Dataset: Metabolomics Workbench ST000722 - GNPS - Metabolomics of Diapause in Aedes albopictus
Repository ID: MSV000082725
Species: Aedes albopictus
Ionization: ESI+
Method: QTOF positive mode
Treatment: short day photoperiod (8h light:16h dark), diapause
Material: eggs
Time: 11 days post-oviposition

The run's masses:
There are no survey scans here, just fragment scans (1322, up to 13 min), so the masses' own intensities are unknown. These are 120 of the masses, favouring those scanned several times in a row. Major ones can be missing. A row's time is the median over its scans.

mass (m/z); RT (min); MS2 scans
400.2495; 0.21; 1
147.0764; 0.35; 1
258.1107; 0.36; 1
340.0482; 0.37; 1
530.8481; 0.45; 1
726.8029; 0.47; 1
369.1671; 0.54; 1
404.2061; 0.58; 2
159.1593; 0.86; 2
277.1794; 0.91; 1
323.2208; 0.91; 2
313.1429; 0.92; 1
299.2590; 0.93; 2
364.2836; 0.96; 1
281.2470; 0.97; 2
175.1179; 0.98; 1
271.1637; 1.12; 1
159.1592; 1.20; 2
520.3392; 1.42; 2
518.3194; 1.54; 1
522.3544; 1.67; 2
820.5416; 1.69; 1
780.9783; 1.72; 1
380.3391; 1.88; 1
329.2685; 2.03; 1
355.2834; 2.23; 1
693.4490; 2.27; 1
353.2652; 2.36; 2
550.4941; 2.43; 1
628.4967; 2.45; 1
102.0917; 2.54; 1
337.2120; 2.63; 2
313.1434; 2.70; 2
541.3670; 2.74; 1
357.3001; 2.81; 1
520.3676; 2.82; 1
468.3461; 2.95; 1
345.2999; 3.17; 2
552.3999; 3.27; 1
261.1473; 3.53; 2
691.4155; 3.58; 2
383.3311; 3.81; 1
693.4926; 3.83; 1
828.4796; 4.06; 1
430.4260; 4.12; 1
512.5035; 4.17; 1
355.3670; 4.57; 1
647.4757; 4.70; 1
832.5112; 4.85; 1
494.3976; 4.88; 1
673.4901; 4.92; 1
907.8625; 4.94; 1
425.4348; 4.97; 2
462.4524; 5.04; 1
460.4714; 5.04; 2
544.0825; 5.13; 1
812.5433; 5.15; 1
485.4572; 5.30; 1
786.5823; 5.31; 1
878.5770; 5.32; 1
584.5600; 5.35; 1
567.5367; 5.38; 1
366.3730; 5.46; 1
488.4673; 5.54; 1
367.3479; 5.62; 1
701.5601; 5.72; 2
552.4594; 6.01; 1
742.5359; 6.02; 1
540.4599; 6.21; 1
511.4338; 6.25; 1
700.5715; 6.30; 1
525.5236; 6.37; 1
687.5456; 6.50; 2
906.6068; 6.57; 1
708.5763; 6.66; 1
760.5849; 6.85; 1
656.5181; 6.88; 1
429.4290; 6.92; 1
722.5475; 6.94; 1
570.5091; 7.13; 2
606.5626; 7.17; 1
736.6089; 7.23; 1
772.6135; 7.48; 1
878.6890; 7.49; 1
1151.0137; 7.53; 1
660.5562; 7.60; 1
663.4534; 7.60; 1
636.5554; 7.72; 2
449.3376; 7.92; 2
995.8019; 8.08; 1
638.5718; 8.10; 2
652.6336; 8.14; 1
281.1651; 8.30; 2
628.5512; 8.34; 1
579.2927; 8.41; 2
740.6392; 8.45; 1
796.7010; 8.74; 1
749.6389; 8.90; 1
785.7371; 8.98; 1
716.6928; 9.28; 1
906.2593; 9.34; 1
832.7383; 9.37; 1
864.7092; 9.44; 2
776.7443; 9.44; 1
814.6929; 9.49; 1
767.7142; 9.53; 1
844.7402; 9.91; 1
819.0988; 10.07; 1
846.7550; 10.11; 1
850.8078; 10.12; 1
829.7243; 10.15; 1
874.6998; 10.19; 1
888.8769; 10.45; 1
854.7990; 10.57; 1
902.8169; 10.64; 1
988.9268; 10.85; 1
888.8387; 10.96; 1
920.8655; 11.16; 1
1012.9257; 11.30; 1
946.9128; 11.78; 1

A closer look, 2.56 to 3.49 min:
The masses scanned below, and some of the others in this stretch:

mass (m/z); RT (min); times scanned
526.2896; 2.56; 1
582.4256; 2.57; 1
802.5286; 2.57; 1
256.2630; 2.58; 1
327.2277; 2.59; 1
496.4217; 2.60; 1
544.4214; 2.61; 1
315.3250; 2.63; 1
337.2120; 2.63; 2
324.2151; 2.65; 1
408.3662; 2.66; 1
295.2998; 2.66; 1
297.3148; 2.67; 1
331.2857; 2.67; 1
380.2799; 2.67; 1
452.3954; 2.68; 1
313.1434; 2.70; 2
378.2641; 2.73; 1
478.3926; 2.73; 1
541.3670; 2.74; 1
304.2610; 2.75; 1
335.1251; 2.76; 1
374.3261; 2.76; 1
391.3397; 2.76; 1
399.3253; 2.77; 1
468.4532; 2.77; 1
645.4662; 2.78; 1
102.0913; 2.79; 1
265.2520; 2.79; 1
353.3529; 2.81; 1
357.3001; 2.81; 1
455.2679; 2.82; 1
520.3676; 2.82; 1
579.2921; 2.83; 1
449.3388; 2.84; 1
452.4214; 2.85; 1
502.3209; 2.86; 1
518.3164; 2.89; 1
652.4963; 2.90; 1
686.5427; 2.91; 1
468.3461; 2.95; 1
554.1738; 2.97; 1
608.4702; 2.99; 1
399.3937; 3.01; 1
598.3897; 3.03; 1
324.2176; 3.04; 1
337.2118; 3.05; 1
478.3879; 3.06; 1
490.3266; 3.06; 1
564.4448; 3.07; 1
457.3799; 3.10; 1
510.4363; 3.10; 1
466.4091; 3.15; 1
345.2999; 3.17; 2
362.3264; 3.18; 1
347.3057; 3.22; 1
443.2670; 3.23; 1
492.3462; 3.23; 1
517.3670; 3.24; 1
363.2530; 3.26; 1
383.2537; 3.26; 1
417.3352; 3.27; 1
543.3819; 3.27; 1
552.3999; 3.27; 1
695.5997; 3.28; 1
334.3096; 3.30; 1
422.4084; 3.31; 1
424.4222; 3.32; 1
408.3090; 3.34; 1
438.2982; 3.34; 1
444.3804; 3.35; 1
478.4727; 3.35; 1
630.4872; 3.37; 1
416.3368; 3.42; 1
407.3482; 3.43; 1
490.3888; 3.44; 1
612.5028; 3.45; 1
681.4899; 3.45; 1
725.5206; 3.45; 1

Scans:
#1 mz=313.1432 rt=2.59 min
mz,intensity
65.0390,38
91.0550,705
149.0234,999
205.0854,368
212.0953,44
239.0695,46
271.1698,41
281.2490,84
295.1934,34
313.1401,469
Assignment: [M+H]+ of C19H20O4; probably Benzyl butyl phthalate, CCCCOC(=O)c1ccccc1C(=O)OCc1ccccc1 or a near isomer. Class: Benzene and substituted derivatives.
Candidates for C19H20O4 [M+H]+, with the chance of each: 0.44 Benzyl butyl phthalate, CCCCOC(=O)c1ccccc1C(=O)OCc1ccccc1; 0.56 not listed

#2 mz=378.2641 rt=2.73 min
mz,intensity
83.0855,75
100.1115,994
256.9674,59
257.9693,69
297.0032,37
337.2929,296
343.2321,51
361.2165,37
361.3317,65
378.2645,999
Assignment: Tentative composition C22H36NO4+. The call may need more than this one scan.
Candidates for C22H35NO4 [M+H]+, with the chance of each: 0.11 CCCCCCCCOC(=O)c1ccccc1C(=O)OCCN(CC)CC; 0.89 not listed

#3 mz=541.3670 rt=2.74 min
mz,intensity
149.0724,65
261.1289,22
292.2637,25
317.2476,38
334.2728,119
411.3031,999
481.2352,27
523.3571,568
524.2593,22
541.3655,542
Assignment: Assigned ions: 523.3571 C29H51N2O4S+, 411.3031 C23H43N2O2S+, 334.2728 C21H36NO2+. Likely formula C29H52N2O5S ([M+H]+, ion C29H53N2O5S+). Class: Fatty Acyls.
Candidates for C29H52N2O5S [M+H]+, with the chance of each: 0.20 CCCCCC=CCC=CCCCCCCCC(=O)SCCNC(=O)CCNC(=O)C(O)C(C)(C)CO (in silico); 0.80 not listed

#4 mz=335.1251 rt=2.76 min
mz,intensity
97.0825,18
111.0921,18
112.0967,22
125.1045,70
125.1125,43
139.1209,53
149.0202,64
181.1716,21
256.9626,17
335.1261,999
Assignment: Comes out with scan 1, and together they fit one molecule, C19H20O4, as [M+H]+ there and [M+Na]+ here. That would make the ion C19H20NaO4+.

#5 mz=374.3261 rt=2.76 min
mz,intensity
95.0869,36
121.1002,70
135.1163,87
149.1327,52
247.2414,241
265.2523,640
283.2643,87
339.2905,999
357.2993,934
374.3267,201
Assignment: Assigned ions: 357.2993 C21H41O4+, 339.2905 C21H39O3+, 265.2523 C18H33O+. [M+NH4]+ of MG 18:1, C21H40O4.

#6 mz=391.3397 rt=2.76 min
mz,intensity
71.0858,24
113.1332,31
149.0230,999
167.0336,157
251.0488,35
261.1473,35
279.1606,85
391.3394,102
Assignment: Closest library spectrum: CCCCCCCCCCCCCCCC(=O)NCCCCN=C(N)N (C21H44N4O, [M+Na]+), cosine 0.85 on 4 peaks; too weak to name it. No confident formula.

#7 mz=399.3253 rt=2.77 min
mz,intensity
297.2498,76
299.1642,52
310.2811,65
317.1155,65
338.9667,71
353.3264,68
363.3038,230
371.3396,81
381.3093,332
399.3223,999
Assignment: Tentative composition C27H43O2+.

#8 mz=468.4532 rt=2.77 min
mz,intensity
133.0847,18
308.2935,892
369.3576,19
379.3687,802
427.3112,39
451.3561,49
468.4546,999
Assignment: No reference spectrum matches. Formula candidates: C28H58N3O2+ 0.31.

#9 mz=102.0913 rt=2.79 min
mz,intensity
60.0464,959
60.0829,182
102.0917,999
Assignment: Tentative composition C5H12NO+.

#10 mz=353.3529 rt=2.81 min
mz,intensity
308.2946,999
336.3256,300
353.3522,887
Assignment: Assigned product ions: 336.3256 C22H42NO+, 308.2946 C20H38NO+. Likely formula C22H44N2O ([M+H]+, ion C22H45N2O+).
Candidates for C22H44N2O [M+H]+, with the chance of each: 0.10 N-[2-(dimethylamino)ethyl]octadec-9-enamide, CCCCCCCCC=CCCCCCCCC(=O)NCCN(C)C; 0.90 not listed

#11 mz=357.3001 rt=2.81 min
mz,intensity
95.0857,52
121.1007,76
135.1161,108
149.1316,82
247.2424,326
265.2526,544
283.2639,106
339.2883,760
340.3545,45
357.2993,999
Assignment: Elutes with scan 5, and the two masses fit one molecule, C21H40O4, as [M+NH4]+ there and [M+H]+ here. Losses: H2O (water) to 339.2883. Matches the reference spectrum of MG 18:1: C21H40O4, ion [M+H]+. (monoacylglycerol)

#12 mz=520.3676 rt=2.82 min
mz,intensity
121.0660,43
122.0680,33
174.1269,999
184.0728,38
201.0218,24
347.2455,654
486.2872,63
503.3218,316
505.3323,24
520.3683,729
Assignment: Tentative composition C36H46N3+. The call may need more than this one scan.

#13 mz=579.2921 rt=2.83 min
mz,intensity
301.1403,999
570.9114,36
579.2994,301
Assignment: Tentative composition C32H44NaO8+.

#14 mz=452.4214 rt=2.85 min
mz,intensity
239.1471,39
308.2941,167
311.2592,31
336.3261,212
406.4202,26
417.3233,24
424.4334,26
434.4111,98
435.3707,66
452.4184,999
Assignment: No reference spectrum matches. Formula candidates: C27H54N3O2+ 0.39. Precursor loses H2O to 434.4111.

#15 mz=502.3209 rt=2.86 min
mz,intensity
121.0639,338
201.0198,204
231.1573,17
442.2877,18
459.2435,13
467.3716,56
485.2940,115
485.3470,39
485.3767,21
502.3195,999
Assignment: Assigned ions: 485.2940 C26H45O6S+, 231.1573 C12H23O4+, 121.0639 C8H9O+. Likely formula C26H44O6S ([M+NH4]+, ion C26H48NO6S+). Class: Organic sulfuric acids and derivatives.
Candidates for C26H44O6S [M+NH4]+, with the chance of each: 0.19 CCCCCCCCCCCCCCCCCC(=O)OCCc1ccc(OS(=O)(=O)O)cc1 (in silico); 0.81 not listed

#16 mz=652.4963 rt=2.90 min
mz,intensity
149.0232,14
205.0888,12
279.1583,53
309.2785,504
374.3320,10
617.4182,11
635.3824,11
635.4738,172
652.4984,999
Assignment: Fragment formulas: 635.4738 C34H67O10+, 309.2785 C20H37O2+, 279.1583 C16H23O4+. Likely formula C34H66O10 ([M+NH4]+, ion C34H70NO10+).
Candidates for C34H66O10 [M+NH4]+, with the chance of each: 0.46 CCCCCCCCC=CCCCCCCCC(=O)OCCOCCOCCOCCOCCOCCOCCOCCO; 0.54 not listed

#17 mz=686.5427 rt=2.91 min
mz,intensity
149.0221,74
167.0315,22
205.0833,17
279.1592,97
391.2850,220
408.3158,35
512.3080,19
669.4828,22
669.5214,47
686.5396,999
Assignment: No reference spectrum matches. No confident formula.

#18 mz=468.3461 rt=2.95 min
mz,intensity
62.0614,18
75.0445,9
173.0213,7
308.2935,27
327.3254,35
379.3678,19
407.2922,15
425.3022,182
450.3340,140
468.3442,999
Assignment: Assigned ions: 450.3340 C23H49NO5P+, 425.3022 C21H46O6P+. Likely the lipid LPE O-18:0 (C23H50NO6P, [M+H]+).

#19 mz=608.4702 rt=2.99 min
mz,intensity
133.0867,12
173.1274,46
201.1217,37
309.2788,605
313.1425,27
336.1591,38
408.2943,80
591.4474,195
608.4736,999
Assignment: Peaks explained: 591.4474 C32H63O9+, 408.2943 C20H42NO7+, 309.2788 C20H37O2+. Likely formula C32H62O9 ([M+NH4]+, ion C32H66NO9+). Class: Fatty Acyls.
Candidates for C32H62O9 [M+NH4]+, with the chance of each: 0.16 CCCCCCCCC=CCCCCCCCC(=O)OCCOCCOCCOCCOCCOCCOCCO (in silico); 0.84 not listed

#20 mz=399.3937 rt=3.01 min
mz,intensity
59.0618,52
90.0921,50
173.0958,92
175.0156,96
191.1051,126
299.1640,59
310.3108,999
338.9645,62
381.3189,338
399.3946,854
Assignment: Fragments: 310.3108 C20H40NO+, 90.0921 C4H12NO+. Tentative composition C24H51N2O2+.
Candidates, with the chance of each: 0.07 2-hydroxyethyl-dimethyl-[2-(octadecanoylamino)ethyl]azanium, CCCCCCCCCCCCCCCCCC(=O)NCC[N+](C)(C)CCO as [M]+; 0.07 N-[2-[ethyl(2-hydroxyethyl)amino]ethyl]octadecanamide, CCCCCCCCCCCCCCCCCC(=O)NCCN(CC)CCO as [M+H]+; 0.86 not listed

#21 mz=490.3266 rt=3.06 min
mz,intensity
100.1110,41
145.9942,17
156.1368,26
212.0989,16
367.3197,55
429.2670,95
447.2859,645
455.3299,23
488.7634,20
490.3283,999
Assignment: Assigned ions: 447.2859 C21H45NaO6P+, 367.3197 C21H44NaO3+, 100.1110 C6H14N+. Likely the lipid LPE O-18:0 (C23H50NO6P, [M+Na]+).

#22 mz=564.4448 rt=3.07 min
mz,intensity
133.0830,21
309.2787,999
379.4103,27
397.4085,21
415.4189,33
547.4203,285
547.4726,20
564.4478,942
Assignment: [M+NH4]+ of C30H58O8; probably CCCCCCCCC=CCCCCCCCC(=O)OCCOCCOCCOCCOCCOCCO or a near isomer. Class: Fatty Acyls.

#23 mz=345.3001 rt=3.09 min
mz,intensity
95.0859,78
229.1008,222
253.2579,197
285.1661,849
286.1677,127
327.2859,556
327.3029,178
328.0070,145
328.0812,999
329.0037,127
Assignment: The ion is C20H41O4+. Some main peaks are unassigned, so the spectrum may be mixed.

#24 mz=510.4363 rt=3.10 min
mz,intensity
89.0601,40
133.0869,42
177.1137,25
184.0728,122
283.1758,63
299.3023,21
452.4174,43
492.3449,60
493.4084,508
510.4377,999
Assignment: Peaks explained: 493.4084 C27H57O7+, 283.1758 C12H27O7+. Likely formula C27H56O7 ([M+NH4]+, ion C27H60NO7+). Class: Organooxygen compounds.
Candidates for C27H56O7 [M+NH4]+, with the chance of each: 0.51 CCCCCCCCCCCCCCCOCCOCCOCCOCCOCCOCCO; 0.49 not listed

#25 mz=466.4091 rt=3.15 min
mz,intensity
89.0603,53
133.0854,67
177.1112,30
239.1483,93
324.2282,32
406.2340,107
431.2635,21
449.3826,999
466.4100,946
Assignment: Assigned ions: 449.3826 C25H53O6+, 239.1483 C10H23O6+. [M+NH4]+ of C25H52O6; a weak lead is CCCCCCCCCCCCCCCOCCOCCOCCOCCOCCO or something close to it. Class: Organooxygen compounds.

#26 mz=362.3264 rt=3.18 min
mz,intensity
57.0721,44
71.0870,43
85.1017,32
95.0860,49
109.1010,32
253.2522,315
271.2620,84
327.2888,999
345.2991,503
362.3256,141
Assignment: Assigned ions: 345.2991 C20H41O4+, 327.2888 C20H39O3+. Likely the lipid MG 17:0 (C20H40O4, [M+NH4]+).

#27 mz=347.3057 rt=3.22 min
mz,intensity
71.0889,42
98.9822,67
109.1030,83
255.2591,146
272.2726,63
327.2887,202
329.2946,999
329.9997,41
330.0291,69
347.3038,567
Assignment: Tentative composition C20H41O4+. What was isolated is the M+2 isotope of that ion.

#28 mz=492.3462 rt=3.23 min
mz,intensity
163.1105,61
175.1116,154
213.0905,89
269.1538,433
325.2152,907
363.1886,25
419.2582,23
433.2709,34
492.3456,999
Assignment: Fragment formulas: 325.2152 C22H29O2+, 269.1538 C18H21O2+, 213.0905 C14H13O2+, 175.1116 C12H15O+, 163.1105 C11H15O+. Likely formula C32H42O3 ([M+NH4]+, ion C32H46NO3+).
Candidates for C32H42O3 [M+NH4]+, with the chance of each: 0.07 1-[1,1-bis(4-butoxyphenyl)ethyl]-4-butoxybenzene, CCCCOc1ccc(C(C)(c2ccc(OCCCC)cc2)c2ccc(OCCCC)cc2)cc1; 0.05 CC(C)(C)c1ccc(O)c(Cc2cc(C(C)(C)C)cc(Cc3cc(C(C)(C)C)ccc3O)c2O)c1; 0.88 not listed

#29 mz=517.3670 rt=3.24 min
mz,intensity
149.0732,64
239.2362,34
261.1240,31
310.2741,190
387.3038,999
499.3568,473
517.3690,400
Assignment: Fragments: 499.3568 C27H51N2O4S+, 387.3038 C21H43N2O2S+, 310.2741 C19H36NO2+, 149.0732 C5H13N2OS+. Likely formula C27H52N2O5S ([M+H]+, ion C27H53N2O5S+). Class: Fatty Acyls.
Candidates for C27H52N2O5S [M+H]+, with the chance of each: 0.17 CCCCCCCCCCCCCCCC(=O)SCCNC(=O)CCNC(=O)C(O)C(C)(C)CO (in silico); 0.83 not listed

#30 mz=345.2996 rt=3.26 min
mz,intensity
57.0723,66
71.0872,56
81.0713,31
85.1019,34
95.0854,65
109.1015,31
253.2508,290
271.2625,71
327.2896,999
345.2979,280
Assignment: Elutes with scan 26, and together they fit one molecule, C20H40O4, as [M+NH4]+ there and [M+H]+ here. Fragment formulas: 327.2896 C20H39O3+, 253.2508 C17H33O+. Tentatively the lipid MG 17:0 (C20H40O4, [M+H]+).

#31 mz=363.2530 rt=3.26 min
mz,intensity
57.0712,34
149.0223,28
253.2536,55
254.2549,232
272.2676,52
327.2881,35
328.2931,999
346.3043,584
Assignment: Tentative composition C22H35O4+. Some main peaks are unassigned, so the spectrum may be mixed.

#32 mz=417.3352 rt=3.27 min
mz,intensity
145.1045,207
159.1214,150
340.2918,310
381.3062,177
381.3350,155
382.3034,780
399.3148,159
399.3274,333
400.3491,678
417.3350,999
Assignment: Likely formula C27H44O3 ([M+H]+, ion C27H45O3+).

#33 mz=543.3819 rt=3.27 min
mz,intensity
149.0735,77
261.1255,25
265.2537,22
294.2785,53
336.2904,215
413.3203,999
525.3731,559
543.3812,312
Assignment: Assigned product ions: 525.3731 C29H53N2O4S+, 413.3203 C23H45N2O2S+, 336.2904 C21H38NO2+, 294.2785 C19H36NO+, 149.0735 C5H13N2OS+. Likely formula C29H54N2O5S ([M+H]+, ion C29H55N2O5S+). Class: Fatty Acyls.
Candidates for C29H54N2O5S [M+H]+, with the chance of each: 0.17 CCCCCCCCC=CCCCCCCCC(=O)SCCNC(=O)CCNC(=O)C(O)C(C)(C)CO (in silico); 0.83 not listed

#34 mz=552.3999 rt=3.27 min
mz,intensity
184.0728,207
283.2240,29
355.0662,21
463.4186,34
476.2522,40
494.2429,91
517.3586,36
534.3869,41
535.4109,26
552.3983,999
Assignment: Tentatively the lipid PC O-20:0 (C28H58NO7P, [M+H]+).

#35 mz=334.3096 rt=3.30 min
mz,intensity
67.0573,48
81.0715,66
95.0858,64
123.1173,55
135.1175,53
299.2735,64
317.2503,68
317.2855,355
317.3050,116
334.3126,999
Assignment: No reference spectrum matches. No confident formula. Precursor loses H2O + NH3 to 299.2735. Low-mass fragments fit 135.1175 C10H15+, 123.1173 C9H15+, 95.0858 C7H11+.

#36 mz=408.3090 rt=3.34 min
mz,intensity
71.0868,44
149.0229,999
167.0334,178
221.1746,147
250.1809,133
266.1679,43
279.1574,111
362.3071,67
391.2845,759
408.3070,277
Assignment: Fragment formulas: 391.2845 C24H39O4+, 149.0229 C8H5O3+. Likely formula C24H38O4 ([M+NH4]+, ion C24H42NO4+). Class: Benzene and substituted derivatives.

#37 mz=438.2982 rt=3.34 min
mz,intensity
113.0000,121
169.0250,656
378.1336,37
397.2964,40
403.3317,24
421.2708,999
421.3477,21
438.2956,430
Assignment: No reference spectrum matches. Formula candidates: C21H45NO6P+ 0.72; C26H41NNaO3+ 0.18. Under C21H45NO6P+: assigned product ions: 421.2708 C21H42O6P+, 169.0250 C4H10O5P+, 113.0000 CH6O4P+. Precursor loses NH3 to 421.2708.

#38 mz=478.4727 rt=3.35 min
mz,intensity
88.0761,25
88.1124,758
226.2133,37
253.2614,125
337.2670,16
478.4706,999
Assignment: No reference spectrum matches. Formula candidates: C30H60N3O+ 0.23. Low-mass fragments fit 88.1124 C5H14N+.

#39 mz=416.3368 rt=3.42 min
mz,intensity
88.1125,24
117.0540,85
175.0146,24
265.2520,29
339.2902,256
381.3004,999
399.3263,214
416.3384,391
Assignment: Assigned ions: 381.3004 C23H41O4+, 339.2902 C21H39O3+, 117.0540 C5H9O3+. Tentative composition C23H46NO5+.

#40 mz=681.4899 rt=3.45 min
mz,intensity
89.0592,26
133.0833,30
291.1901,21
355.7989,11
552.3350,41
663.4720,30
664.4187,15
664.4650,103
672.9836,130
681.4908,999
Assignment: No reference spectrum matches. No confident formula. Precursor loses NH3 to 664.4650. Low-mass fragments fit 89.0592 C4H9O2+.

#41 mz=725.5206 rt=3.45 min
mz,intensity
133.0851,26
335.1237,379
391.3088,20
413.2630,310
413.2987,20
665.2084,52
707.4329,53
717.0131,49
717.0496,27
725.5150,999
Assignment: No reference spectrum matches. Formula candidates: C40H74N2O7P+ 0.10.

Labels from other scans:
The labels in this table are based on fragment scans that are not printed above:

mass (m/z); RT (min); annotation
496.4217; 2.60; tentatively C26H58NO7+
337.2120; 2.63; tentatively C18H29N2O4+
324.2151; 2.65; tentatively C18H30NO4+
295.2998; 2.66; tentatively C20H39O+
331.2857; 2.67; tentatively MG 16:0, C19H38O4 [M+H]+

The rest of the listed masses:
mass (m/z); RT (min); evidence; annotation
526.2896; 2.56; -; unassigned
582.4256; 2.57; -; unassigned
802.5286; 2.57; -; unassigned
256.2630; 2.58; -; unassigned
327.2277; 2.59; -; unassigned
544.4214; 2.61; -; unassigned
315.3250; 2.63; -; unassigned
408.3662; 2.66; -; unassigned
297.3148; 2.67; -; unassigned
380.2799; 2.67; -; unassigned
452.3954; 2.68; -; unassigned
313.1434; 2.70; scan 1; likely Benzyl butyl phthalate or an isomer, C19H20O4 [M+H]+, usually a lab contaminant
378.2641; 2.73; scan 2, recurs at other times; tentatively C22H36NO4+ (perhaps background, or a peak's tail)
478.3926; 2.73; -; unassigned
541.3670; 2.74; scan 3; probably C29H52N2O5S [M+H]+
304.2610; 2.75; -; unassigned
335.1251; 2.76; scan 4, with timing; probably [M+Na]+ of the molecule that gives 313.1434 (likely Benzyl butyl phthalate or an isomer), usually a lab contaminant
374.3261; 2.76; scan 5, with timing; probably [M+NH4]+ of the molecule that gives 357.3001 (putatively MG 18:1)
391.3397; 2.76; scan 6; unassigned
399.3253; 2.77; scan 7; tentatively C27H43O2+
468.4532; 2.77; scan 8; unassigned
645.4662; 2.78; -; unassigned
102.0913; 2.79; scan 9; tentatively C5H12NO+
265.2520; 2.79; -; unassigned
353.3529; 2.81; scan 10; probably C22H44N2O [M+H]+
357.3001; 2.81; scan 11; putatively MG 18:1, C21H40O4 [M+H]+
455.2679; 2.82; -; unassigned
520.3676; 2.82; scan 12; tentatively C36H46N3+
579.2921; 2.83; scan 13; tentatively C32H44NaO8+
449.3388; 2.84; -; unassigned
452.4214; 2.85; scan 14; unassigned
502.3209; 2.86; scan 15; probably C26H44O6S [M+NH4]+
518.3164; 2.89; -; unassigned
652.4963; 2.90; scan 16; probably C34H66O10 [M+NH4]+
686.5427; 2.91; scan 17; unassigned
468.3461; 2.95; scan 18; likely LPE O-18:0, C23H50NO6P [M+H]+
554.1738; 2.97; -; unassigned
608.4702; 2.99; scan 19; probably C32H62O9 [M+NH4]+
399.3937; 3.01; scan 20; tentatively C24H51N2O2+
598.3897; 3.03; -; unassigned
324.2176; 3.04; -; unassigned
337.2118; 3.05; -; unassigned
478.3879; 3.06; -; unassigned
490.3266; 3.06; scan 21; likely LPE O-18:0, C23H50NO6P [M+Na]+
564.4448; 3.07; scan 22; likely CCCCCCCCC=CCCCCCCCC(=O)OCCOCCOCCOCCOCCOCCO or an isomer, C30H58O8 [M+NH4]+, usually a lab contaminant
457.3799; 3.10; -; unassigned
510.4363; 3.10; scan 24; probably C27H56O7 [M+NH4]+
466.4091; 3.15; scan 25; tentatively CCCCCCCCCCCCCCCOCCOCCOCCOCCOCCO or an isomer, C25H52O6 [M+NH4]+, usually a lab contaminant
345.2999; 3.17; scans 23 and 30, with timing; probably [M+H]+ of the molecule that gives 362.3264 (likely MG 17:0)
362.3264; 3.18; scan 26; likely MG 17:0, C20H40O4 [M+NH4]+
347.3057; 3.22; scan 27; perhaps an isotope peak of C20H41O4+
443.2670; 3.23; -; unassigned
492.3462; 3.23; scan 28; probably C32H42O3 [M+NH4]+
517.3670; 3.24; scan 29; probably C27H52N2O5S [M+H]+
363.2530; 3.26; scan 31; tentatively C22H35O4+ (the spectrum may be mixed)
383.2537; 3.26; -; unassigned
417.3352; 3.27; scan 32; probably C27H44O3 [M+H]+
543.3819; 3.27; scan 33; probably C29H54N2O5S [M+H]+
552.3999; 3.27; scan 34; tentatively PC O-20:0, C28H58NO7P [M+H]+
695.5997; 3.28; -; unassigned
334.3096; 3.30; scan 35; unassigned
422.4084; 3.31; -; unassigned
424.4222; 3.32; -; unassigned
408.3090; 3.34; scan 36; probably C24H38O4 [M+NH4]+
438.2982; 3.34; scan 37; unassigned
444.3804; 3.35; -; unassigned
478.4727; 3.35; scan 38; unassigned
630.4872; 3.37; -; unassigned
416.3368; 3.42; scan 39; tentatively C23H46NO5+
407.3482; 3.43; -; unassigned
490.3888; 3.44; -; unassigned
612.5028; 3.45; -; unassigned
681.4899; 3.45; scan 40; unassigned
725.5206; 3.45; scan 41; unassigned

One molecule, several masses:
- At 2.70 min, 2 masses probably come from one molecule, likely Benzyl butyl phthalate or an isomer (C19H20O4), usually a lab contaminant: 313.1434 [M+H]+ and 335.1251 [M+Na]+.
- At 2.81 min, 2 masses probably come from one molecule, putatively MG 18:1 (C21H40O4): 357.3001 [M+H]+ and 374.3261 [M+NH4]+.
- At 3.18 min, 2 masses probably come from one molecule, likely MG 17:0 (C20H40O4): 362.3264 [M+NH4]+ and 345.2999 [M+H]+.